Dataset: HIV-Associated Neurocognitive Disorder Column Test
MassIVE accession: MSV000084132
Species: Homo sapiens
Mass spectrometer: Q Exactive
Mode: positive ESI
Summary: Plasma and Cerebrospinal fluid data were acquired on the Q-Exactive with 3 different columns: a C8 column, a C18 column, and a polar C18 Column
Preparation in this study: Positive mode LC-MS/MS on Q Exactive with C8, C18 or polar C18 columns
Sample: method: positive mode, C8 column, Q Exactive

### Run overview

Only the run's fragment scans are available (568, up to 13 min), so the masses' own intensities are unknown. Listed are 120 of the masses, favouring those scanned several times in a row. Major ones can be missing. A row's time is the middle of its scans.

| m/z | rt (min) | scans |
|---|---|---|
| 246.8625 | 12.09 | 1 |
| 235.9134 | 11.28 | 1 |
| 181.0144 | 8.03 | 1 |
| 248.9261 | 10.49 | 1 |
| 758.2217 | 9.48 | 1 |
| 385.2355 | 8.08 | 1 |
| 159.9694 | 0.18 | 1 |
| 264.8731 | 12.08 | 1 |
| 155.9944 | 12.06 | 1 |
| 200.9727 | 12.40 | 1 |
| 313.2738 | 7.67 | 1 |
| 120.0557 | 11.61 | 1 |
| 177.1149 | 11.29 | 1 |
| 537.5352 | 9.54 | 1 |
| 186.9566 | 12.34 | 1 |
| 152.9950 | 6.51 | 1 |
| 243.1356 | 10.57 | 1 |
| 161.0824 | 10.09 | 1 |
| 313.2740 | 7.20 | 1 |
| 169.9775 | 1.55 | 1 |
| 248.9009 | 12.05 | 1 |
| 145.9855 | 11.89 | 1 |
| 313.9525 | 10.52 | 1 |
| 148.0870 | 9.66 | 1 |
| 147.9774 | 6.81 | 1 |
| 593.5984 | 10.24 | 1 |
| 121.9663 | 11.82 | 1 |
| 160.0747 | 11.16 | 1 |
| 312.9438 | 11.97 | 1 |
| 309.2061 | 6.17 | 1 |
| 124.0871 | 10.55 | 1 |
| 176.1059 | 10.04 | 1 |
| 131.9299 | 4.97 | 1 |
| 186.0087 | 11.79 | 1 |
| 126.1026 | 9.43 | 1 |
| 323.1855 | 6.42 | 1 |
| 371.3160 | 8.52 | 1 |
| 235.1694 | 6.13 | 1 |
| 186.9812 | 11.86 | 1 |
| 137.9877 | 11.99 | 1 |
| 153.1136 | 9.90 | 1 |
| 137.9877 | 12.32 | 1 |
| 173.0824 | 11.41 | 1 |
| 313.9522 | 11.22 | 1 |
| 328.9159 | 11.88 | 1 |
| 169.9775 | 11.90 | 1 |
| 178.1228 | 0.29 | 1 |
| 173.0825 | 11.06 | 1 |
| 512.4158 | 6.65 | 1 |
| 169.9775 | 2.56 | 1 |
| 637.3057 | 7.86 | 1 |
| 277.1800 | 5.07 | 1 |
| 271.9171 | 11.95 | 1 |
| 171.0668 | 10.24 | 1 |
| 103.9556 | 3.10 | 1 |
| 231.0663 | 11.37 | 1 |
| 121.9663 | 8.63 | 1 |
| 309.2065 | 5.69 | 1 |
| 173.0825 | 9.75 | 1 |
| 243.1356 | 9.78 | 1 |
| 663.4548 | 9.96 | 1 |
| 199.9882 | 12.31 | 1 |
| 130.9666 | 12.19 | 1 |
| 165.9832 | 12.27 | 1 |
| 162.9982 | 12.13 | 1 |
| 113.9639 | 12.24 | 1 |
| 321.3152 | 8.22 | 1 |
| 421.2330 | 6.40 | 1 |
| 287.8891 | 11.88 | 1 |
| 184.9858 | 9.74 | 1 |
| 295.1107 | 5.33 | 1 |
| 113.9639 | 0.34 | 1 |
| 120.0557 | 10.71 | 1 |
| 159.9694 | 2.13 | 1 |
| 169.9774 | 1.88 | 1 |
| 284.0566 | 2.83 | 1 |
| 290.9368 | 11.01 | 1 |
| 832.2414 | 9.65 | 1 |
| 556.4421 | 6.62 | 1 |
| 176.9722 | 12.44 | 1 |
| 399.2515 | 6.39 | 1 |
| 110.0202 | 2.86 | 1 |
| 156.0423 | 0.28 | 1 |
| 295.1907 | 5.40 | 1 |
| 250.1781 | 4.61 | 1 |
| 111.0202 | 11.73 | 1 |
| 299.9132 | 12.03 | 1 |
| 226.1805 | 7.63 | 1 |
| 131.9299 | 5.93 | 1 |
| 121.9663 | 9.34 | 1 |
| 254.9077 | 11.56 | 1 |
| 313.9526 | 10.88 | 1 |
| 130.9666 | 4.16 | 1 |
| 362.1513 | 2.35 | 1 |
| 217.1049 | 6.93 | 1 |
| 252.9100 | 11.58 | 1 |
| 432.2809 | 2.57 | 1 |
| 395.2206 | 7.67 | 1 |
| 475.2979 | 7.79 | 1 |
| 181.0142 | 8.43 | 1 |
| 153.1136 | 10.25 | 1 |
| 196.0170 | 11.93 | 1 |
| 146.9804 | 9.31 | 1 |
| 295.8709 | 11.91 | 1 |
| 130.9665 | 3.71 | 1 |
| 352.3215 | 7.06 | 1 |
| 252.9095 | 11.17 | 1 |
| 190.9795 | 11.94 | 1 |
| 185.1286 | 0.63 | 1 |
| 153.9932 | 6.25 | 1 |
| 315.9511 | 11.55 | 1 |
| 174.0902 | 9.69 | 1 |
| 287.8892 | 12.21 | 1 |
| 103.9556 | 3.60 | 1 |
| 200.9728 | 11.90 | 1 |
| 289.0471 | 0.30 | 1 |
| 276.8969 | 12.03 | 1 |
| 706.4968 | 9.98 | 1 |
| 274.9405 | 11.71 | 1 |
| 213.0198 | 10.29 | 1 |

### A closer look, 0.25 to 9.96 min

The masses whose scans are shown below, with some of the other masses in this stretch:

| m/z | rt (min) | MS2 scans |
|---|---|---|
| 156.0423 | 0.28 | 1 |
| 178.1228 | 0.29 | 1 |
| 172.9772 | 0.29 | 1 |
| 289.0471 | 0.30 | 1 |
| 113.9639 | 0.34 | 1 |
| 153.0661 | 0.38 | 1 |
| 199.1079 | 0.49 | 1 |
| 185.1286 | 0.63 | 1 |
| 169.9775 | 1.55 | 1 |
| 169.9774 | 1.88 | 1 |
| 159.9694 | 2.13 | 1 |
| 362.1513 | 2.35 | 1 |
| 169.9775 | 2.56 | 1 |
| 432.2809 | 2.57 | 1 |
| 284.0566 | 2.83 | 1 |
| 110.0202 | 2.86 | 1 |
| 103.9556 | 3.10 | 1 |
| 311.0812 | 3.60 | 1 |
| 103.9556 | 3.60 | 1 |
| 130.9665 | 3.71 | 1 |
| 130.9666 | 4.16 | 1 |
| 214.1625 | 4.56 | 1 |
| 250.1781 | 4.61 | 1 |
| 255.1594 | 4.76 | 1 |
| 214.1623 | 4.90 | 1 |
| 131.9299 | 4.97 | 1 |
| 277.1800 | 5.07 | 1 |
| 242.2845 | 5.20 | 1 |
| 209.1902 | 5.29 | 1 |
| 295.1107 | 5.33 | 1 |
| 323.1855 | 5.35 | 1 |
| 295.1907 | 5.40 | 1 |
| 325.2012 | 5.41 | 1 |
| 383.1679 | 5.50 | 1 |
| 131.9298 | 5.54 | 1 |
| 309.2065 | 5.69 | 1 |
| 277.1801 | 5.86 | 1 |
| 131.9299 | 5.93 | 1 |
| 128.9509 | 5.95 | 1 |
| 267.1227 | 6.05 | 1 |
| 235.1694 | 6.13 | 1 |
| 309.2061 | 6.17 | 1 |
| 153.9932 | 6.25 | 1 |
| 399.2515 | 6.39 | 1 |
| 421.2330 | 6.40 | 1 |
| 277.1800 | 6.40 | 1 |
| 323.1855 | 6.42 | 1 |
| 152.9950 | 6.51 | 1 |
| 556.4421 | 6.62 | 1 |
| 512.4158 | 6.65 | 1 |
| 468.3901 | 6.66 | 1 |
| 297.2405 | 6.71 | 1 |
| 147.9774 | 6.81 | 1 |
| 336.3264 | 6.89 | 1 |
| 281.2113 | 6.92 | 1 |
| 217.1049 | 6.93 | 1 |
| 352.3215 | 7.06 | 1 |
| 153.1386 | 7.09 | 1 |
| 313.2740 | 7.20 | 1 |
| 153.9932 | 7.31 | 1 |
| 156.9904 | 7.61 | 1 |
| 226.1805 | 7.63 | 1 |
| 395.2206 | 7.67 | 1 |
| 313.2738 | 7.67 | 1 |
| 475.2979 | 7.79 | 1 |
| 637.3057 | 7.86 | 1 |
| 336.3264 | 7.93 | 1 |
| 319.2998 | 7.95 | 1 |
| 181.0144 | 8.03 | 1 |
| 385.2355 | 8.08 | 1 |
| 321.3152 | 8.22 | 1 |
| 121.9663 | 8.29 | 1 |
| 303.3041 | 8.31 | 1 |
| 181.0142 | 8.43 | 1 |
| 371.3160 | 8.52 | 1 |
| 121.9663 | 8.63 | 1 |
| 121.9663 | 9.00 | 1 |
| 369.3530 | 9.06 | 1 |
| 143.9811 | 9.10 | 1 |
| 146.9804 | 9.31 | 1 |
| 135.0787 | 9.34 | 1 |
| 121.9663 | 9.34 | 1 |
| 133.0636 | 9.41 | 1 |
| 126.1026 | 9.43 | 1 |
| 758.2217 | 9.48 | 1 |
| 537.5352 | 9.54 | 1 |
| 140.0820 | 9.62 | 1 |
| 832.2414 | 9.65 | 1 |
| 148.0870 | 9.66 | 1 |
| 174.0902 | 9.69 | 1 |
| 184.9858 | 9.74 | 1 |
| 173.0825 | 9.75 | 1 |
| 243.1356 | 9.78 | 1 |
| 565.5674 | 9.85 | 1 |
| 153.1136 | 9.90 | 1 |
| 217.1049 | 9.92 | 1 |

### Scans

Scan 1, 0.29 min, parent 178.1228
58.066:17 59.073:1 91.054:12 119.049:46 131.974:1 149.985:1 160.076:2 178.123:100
Assigned ions: 119.049 C8H7O+, 91.054 C7H7+, 58.066 C3H8N+. Ion formula C11H16NO+; adduct and structure open. Likely class: Benzene and substituted derivatives.
Ranked candidates for C11H16NO [M]+:
(3-formylphenyl)methyl-trimethylazanium, C[N+](C)(C)Cc1cccc(C=O)c1: 34%
(2-formylphenyl)methyl-trimethylazanium, C[N+](C)(C)Cc1ccccc1C=O: 27%
trimethyl(phenacyl)azanium, C[N+](C)(C)CC(=O)c1ccccc1: 16%
(4-formylphenyl)methyl-trimethylazanium, C[N+](C)(C)Cc1ccc(C=O)cc1: 4%
other: 19%

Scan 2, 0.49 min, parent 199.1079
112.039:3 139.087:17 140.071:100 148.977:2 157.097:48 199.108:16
Peaks explained: 157.097 C7H13N2O2+, 140.071 C7H10NO2+. Likely formula C9H14N2O3 ([M+H]+, ion C9H15N2O3+).

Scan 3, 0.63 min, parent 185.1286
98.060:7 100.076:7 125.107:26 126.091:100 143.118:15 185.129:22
Ion formula C9H17N2O2+; adduct and structure open. Likely class: Pyrrolidines.

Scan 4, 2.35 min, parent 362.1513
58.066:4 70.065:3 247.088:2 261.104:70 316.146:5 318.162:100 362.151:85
Peaks explained: 318.162 C17H21FN3O2+, 261.104 C14H14FN2O2+. Levofloxacin, CC1COc2c(N3CCN(C)CC3)c(F)cc3c(=O)c(C(=O)O)cn1c23; C18H20FN3O4, [M+H]+. No standard was run. Likely class: Quinolines and derivatives.
Ranked candidates for C18H20FN3O4 [M+H]+:
Levofloxacin, CC1COc2c(N3CCN(C)CC3)c(F)cc3c(=O)c(C(=O)O)cn1c23: 91%
other: 9%

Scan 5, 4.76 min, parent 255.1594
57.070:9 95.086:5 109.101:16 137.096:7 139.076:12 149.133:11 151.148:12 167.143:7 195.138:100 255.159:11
Fragment formulas: 195.138 C12H19O2+, 151.148 C11H19+, 149.133 C11H17+, 139.076 C8H11O2+, 109.101 C8H13+, 57.070 C4H9+. Ion formula C14H23O4+; adduct and structure open.

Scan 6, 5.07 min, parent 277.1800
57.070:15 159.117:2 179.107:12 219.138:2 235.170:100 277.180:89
Assigned product ions: 235.170 C15H23O2+, 179.107 C11H15O2+, 57.070 C4H9+. Ion formula C17H25O3+; adduct and structure open.

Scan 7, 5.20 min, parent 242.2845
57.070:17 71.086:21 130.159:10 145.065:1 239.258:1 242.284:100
Peaks explained: 71.086 C5H11+, 57.070 C4H9+. Ion formula C16H36N+; adduct and structure open. Likely class: Organonitrogen compounds.

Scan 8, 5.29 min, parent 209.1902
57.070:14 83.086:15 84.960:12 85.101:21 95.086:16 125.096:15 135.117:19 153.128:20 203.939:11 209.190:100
Fragments: 153.128 C10H17O+, 85.101 C6H13+. Ion formula C14H25O+; adduct and structure open.

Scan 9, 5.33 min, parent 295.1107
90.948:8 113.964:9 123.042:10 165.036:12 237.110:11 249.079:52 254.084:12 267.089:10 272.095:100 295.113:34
Likely iron adduct ion: FeC13H23N2O2+.

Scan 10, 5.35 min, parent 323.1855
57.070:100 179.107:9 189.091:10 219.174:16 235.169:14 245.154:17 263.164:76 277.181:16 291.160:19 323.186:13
Peaks explained: 263.164 C16H23O3+, 57.070 C4H9+. Likely formula C18H26O5 ([M+H]+, ion C18H27O5+).

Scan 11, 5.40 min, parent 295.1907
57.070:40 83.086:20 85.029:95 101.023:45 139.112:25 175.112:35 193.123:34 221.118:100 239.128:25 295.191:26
Assigned ions: 221.118 C13H17O3+, 193.123 C12H17O2+, 175.112 C12H15O+, 101.023 C4H5O3+, 85.029 C4H5O2+, 57.070 C4H9+. Likely formula C17H26O4 ([M+H]+, ion C17H27O4+).

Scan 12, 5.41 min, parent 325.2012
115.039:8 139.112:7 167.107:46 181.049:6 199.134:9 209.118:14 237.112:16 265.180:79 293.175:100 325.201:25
Fragment formulas: 293.175 C17H25O4+, 265.180 C16H25O3+, 237.112 C13H17O4+, 167.107 C10H15O2+. Likely formula C18H28O5 ([M+H]+, ion C18H29O5+).

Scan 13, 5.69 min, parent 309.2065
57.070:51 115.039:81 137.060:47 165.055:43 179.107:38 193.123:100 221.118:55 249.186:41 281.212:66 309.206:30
Peaks explained: 193.123 C12H17O2+, 115.039 C5H7O3+. Ion formula C18H29O4+; adduct and structure open.

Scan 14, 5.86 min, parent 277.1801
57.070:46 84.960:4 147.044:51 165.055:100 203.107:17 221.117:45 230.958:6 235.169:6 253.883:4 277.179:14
Peaks explained: 165.055 C9H9O3+, 147.044 C9H7O2+, 57.070 C4H9+. Ion formula C17H25O3+; adduct and structure open. Likely class: Cinnamic acids and derivatives.

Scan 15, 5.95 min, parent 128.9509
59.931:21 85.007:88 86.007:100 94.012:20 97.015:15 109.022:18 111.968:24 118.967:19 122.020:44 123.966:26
No annotation.

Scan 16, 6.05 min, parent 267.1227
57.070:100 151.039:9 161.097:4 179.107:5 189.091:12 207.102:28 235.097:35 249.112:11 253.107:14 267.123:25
Peaks explained: 235.097 C13H15O4+, 207.102 C12H15O3+, 57.070 C4H9+. Ion formula C14H19O5+; adduct and structure open.

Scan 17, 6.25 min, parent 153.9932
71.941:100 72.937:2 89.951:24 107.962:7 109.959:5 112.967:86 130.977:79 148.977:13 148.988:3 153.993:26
Likely inorganic or metal-containing ion.

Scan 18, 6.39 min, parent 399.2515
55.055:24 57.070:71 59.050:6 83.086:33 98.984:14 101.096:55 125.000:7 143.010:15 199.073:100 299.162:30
Assigned ions: 199.073 C6H16O5P+, 101.096 C6H13O+, 57.070 C4H9+. Tri(butoxyethyl)phosphate, CCCCOCCOP(=O)(OCCOCCCC)OCCOCCCC; C18H39O7P, [M+H]+. No standard was run. Likely class: Organic phosphoric acids and derivatives.
Ranked candidates for C18H39O7P [M+H]+:
Tri(butoxyethyl)phosphate, CCCCOCCOP(=O)(OCCOCCCC)OCCOCCCC: 97%
other: 3%

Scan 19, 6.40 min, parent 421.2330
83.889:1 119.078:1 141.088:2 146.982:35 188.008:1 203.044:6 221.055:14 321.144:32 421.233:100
Comes out with scan 18, and together they fit one molecule, C18H39O7P, as [M+H]+ there and [M+Na]+ here. So this ion is probably C18H39NaO7P+.
Ranked candidates for C18H39O7P [M+Na]+:
Tri(butoxyethyl)phosphate, CCCCOCCOP(=O)(OCCOCCCC)OCCOCCCC: 17%
other: 83%

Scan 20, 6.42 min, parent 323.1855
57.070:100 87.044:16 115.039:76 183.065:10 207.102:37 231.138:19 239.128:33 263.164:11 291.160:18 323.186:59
Assigned product ions: 207.102 C12H15O3+, 115.039 C5H7O3+, 57.070 C4H9+. Likely formula C18H26O5 ([M+H]+, ion C18H27O5+).

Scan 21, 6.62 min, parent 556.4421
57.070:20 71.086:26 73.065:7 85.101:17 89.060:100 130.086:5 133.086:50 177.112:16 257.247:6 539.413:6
Fragment formulas: 133.086 C6H13O3+, 89.060 C4H9O2+, 71.086 C5H11+, 57.070 C4H9+. [M+NH4]+ of C28H58O9; probably Octaethylene glycol monododecyl ether, CCCCCCCCCCCCOCCOCCOCCOCCOCCOCCOCCOCCO or a near isomer. Likely class: Organooxygen compounds.

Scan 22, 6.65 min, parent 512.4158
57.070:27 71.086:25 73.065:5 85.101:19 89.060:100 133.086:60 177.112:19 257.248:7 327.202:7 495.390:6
Fragment formulas: 133.086 C6H13O3+, 89.060 C4H9O2+. [M+NH4]+ of C26H54O8; a weak lead is Dodecylheptaglycol, CCCCCCCCCCCCOCCOCCOCCOCCOCCOCCOCCO or something close to it. Likely class: Organooxygen compounds.

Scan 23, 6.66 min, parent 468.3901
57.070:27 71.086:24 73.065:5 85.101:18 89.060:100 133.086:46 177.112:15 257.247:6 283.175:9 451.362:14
Fragment formulas: 283.175 C12H27O7+, 257.247 C16H33O2+, 85.101 C6H13+, 73.065 C4H9O+, 71.086 C5H11+, 57.070 C4H9+. [M+NH4]+ of C24H50O7; a weak lead is Hexaethylene glycol monododecyl ether, CCCCCCCCCCCCOCCOCCOCCOCCOCCOCCO or something close to it. Likely class: Organooxygen compounds.

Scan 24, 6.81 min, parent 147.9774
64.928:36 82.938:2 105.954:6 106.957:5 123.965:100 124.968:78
Likely inorganic or metal-containing ion.

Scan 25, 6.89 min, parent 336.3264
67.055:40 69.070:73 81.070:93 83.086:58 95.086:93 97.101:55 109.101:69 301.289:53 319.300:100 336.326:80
Neutral losses: NH3 to 319.300, H2O + NH3 to 301.289. Peaks explained: 319.300 C22H39O+, 95.086 C7H11+, 81.070 C6H9+, 69.070 C5H9+. Tentatively the lipid FA 22:2 amide (C22H41NO, [M+H]+).

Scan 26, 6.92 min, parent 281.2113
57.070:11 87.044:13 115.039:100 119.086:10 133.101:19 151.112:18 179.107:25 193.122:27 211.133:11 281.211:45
Assigned product ions: 193.122 C12H17O2+, 179.107 C11H15O2+, 151.112 C10H15O+, 133.101 C10H13+, 115.039 C5H7O3+, 87.044 C4H7O2+. Ion formula C17H29O3+; adduct and structure open.

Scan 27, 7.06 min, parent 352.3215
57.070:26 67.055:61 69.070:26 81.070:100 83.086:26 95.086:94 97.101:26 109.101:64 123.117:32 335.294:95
Assigned ions: 335.294 C22H39O2+, 109.101 C8H13+, 95.086 C7H11+, 81.070 C6H9+. Likely formula C22H38O2 ([M+NH4]+, ion C22H42NO2+). Likely class: Fatty Acyls.

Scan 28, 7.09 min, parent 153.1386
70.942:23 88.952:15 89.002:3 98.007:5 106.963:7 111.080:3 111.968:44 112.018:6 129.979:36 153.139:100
Likely inorganic or metal-containing ion.

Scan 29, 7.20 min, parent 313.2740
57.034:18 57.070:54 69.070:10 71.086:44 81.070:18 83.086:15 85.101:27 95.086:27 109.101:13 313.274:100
Peaks explained: 95.086 C7H11+, 85.101 C6H13+, 71.086 C5H11+, 57.070 C4H9+. Ion formula C19H37O3+; adduct and structure open. Likely class: Glycerolipids.

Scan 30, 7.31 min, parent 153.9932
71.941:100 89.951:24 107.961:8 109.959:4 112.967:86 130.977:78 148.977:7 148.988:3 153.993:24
Likely inorganic or metal-containing ion.

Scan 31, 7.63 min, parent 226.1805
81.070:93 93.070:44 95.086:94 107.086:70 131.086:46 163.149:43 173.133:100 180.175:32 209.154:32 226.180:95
Fragments: 173.133 C13H17+, 131.086 C10H11+, 107.086 C8H11+, 95.086 C7H11+, 93.070 C7H9+, 81.070 C6H9+. Ion formula C13H24NO2+; adduct and structure open.

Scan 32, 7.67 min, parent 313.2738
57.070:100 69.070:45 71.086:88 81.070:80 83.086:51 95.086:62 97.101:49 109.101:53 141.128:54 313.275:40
Assigned ions: 81.070 C6H9+, 71.086 C5H11+, 57.070 C4H9+. Ion formula C19H37O3+; adduct and structure open. Likely class: Fatty Acyls.

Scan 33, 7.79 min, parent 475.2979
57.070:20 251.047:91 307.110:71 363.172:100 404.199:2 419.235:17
Fragments: 363.172 C20H28O4P+, 307.110 C16H20O4P+, 251.047 C12H12O4P+, 57.070 C4H9+. Likely formula C28H43O4P ([M+H]+, ion C28H44O4P+). Likely class: Organic phosphoric acids and derivatives.
Ranked candidates for C28H43O4P [M+H]+:
bis(2,4-ditert-butylphenyl) hydrogen phosphate, CC(C)(C)c1ccc(OP(=O)(O)Oc2ccc(C(C)(C)C)cc2C(C)(C)C)c(C(C)(C)C)c1: 42%
other: 58%

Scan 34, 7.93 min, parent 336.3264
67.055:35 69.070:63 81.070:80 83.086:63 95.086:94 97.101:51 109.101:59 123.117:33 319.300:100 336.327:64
Neutral losses: NH3 to 319.300. Fragments: 319.300 C22H39O+, 95.086 C7H11+, 81.070 C6H9+, 69.070 C5H9+. Tentatively the lipid FA 22:2 amide (C22H41NO, [M+H]+).

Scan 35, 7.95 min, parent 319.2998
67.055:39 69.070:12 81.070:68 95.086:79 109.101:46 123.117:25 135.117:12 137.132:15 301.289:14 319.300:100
Comes out with scan 34, and the two masses fit one molecule, C22H41NO, as [M+H]+ there and [M+H-NH3]+ here. That would make the ion C22H39O+.

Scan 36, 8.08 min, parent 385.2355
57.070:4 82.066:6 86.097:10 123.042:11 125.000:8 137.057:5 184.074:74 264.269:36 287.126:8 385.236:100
No confident match or formula.

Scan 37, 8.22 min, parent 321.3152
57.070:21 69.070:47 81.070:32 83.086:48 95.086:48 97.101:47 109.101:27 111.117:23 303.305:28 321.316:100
Assigned ions: 97.101 C7H13+, 95.086 C7H11+, 83.086 C6H11+, 69.070 C5H9+. Ion formula C22H41O+; adduct and structure open. Likely class: Fatty Acyls.

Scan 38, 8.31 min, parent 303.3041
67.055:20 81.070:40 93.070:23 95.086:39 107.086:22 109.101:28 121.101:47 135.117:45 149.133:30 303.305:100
Fragments: 149.133 C11H17+, 135.117 C10H15+, 121.101 C9H13+, 109.101 C8H13+, 95.086 C7H11+, 81.070 C6H9+. Ion formula C22H39+; adduct and structure open. May be an in-source fragment.

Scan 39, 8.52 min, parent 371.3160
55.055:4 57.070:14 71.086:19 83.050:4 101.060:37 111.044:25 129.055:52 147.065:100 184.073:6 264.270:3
Fragments: 147.065 C6H11O4+, 129.055 C6H9O3+, 111.044 C6H7O2+, 101.060 C5H9O2+, 71.086 C5H11+, 57.070 C4H9+. [M+H]+ of Di(2-ethylhexyl) adipate (C22H42O4); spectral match. C(CC)(CCCC)COC(=O)CCCCC(=O)OCC(CC)CCCC No standard was run, so an isomer is possible. Class: Fatty Acyls.

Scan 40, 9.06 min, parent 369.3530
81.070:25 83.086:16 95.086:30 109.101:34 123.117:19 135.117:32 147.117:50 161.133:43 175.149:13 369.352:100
Assigned ions: 161.133 C12H17+, 147.117 C11H15+. Ion formula C27H45+; adduct and structure open. Likely class: Steroids and steroid derivatives.

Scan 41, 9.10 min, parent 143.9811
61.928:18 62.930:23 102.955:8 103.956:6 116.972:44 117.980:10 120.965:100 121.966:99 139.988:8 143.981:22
Likely inorganic or metal-containing ion.

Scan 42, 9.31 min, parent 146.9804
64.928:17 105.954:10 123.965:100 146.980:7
Likely magnesium adduct ion: MgC2H4N2O2Cl+.

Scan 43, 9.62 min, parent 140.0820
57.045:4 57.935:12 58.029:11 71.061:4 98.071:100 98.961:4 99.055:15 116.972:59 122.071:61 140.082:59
Neutral losses: H2O to 122.071, C2H2O to 98.071. Fragment formulas: 122.071 C6H8N3+, 99.055 C4H7N2O+, 98.071 C4H8N3+. Likely formula C6H9N3O ([M+H]+, ion C6H10N3O+).

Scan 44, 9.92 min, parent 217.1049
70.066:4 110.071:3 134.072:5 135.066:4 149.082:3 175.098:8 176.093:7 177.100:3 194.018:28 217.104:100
Unknown.

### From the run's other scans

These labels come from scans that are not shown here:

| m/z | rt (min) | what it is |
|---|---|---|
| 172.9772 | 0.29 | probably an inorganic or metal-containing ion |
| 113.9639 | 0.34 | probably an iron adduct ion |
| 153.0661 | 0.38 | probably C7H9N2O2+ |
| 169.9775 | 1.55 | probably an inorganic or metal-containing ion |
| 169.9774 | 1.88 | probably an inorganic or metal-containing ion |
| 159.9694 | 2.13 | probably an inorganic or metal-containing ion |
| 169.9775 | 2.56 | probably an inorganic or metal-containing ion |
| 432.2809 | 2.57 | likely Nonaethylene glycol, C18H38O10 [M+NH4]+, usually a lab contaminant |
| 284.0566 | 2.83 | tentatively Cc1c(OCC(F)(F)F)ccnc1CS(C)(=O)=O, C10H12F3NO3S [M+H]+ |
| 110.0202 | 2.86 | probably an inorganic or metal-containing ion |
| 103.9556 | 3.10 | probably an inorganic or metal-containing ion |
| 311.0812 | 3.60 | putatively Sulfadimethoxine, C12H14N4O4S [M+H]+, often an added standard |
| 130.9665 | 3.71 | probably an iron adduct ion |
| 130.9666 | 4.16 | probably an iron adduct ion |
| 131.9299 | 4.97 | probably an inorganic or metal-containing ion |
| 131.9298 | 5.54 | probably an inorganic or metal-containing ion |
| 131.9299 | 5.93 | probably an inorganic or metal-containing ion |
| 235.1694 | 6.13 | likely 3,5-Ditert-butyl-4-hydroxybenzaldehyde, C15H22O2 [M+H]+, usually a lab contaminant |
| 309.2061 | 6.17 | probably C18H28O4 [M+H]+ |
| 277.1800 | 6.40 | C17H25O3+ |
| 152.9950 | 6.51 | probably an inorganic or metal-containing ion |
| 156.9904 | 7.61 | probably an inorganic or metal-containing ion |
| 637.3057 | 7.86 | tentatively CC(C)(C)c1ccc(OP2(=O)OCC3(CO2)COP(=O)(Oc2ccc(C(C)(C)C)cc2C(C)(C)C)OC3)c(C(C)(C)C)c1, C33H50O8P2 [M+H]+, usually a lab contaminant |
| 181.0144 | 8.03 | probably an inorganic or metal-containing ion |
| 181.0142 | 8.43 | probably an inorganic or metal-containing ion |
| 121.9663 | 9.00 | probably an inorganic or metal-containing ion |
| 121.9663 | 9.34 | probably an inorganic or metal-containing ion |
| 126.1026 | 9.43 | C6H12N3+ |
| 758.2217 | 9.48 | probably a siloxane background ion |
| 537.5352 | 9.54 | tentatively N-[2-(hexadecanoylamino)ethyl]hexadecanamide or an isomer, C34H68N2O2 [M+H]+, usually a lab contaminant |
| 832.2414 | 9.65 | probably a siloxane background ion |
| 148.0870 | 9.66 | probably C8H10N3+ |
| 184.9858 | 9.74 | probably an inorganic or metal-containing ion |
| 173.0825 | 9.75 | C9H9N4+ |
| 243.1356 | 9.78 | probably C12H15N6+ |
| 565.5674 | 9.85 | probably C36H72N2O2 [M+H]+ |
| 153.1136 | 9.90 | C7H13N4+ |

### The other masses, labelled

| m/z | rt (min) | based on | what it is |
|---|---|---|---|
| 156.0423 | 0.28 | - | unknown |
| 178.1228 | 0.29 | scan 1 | C11H16NO+ |
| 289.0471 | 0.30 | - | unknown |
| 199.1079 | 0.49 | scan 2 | probably C9H14N2O3 [M+H]+ |
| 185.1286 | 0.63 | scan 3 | C9H17N2O2+ |
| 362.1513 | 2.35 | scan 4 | Levofloxacin, C18H20FN3O4 [M+H]+ |
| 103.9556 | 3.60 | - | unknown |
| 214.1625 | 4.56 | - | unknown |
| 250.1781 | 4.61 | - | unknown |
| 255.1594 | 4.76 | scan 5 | C14H23O4+ |
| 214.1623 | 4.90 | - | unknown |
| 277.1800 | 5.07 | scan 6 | C17H25O3+ |
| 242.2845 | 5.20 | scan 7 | C16H36N+ |
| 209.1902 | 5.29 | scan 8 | C14H25O+ |
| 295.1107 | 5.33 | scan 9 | probably an iron adduct ion |
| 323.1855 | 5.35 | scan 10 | probably C18H26O5 [M+H]+ |
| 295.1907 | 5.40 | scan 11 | probably C17H26O4 [M+H]+ |
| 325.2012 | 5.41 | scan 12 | probably C18H28O5 [M+H]+ |
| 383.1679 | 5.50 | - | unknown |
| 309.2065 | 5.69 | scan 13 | C18H29O4+ |
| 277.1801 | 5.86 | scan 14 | C17H25O3+ |
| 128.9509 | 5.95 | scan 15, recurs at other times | unknown (perhaps background, or a peak's tail) |
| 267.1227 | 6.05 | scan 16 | C14H19O5+ |
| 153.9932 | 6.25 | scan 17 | probably an inorganic or metal-containing ion |
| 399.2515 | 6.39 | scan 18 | Tri(butoxyethyl)phosphate, C18H39O7P [M+H]+, usually a lab contaminant |
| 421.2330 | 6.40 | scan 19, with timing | probably [M+Na]+ of the molecule that gives 399.2515 (Tri(butoxyethyl)phosphate), usually a lab contaminant |
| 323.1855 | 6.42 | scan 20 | probably C18H26O5 [M+H]+ |
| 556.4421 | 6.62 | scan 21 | likely Octaethylene glycol monododecyl ether or an isomer, C28H58O9 [M+NH4]+, usually a lab contaminant |
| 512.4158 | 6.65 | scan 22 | tentatively Dodecylheptaglycol or an isomer, C26H54O8 [M+NH4]+, usually a lab contaminant |
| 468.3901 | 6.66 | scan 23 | tentatively Hexaethylene glycol monododecyl ether or an isomer, C24H50O7 [M+NH4]+, usually a lab contaminant |
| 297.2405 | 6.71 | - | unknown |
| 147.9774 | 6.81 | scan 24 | probably an inorganic or metal-containing ion |
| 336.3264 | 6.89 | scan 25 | tentatively FA 22:2 amide, C22H41NO [M+H]+, usually a lab contaminant |
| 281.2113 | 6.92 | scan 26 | C17H29O3+ |
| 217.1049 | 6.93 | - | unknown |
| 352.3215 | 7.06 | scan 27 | probably C22H38O2 [M+NH4]+ |
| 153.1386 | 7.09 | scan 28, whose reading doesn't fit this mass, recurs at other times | unknown (perhaps background, or a peak's tail) |
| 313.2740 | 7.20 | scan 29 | C19H37O3+ |
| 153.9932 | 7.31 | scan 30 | probably an inorganic or metal-containing ion |
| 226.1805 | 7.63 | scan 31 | C13H24NO2+ |
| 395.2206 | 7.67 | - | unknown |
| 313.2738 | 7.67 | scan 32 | C19H37O3+ |
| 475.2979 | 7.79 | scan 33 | probably C28H43O4P [M+H]+ |
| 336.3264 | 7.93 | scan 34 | tentatively FA 22:2 amide, C22H41NO [M+H]+, usually a lab contaminant |
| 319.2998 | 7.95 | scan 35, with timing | probably [M+H-NH3]+ of the molecule that gives 336.3264 (tentatively FA 22:2 amide), usually a lab contaminant |
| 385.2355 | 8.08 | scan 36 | unknown |
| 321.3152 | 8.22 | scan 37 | C22H41O+ |
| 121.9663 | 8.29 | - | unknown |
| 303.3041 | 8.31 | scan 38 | C22H39+ |
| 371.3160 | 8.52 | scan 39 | putatively Di(2-ethylhexyl) adipate, C22H42O4 [M+H]+, usually a lab contaminant |
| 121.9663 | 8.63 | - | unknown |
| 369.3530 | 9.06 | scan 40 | C27H45+ |
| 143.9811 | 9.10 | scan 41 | probably an inorganic or metal-containing ion |
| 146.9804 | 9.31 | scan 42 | probably a magnesium adduct ion |
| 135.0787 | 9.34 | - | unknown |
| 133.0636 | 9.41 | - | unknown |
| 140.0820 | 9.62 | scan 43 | probably C6H9N3O [M+H]+ |
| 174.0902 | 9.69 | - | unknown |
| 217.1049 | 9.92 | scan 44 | unknown |

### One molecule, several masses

- At 6.39 min, 2 masses probably come from one molecule, Tri(butoxyethyl)phosphate (C18H39O7P), usually a lab contaminant: 399.2515 [M+H]+ and 421.2330 [M+Na]+.
- At 7.93 min, 2 masses probably come from one molecule, tentatively FA 22:2 amide (C22H41NO), usually a lab contaminant: 336.3264 [M+H]+ and 319.2998 [M+H-NH3]+.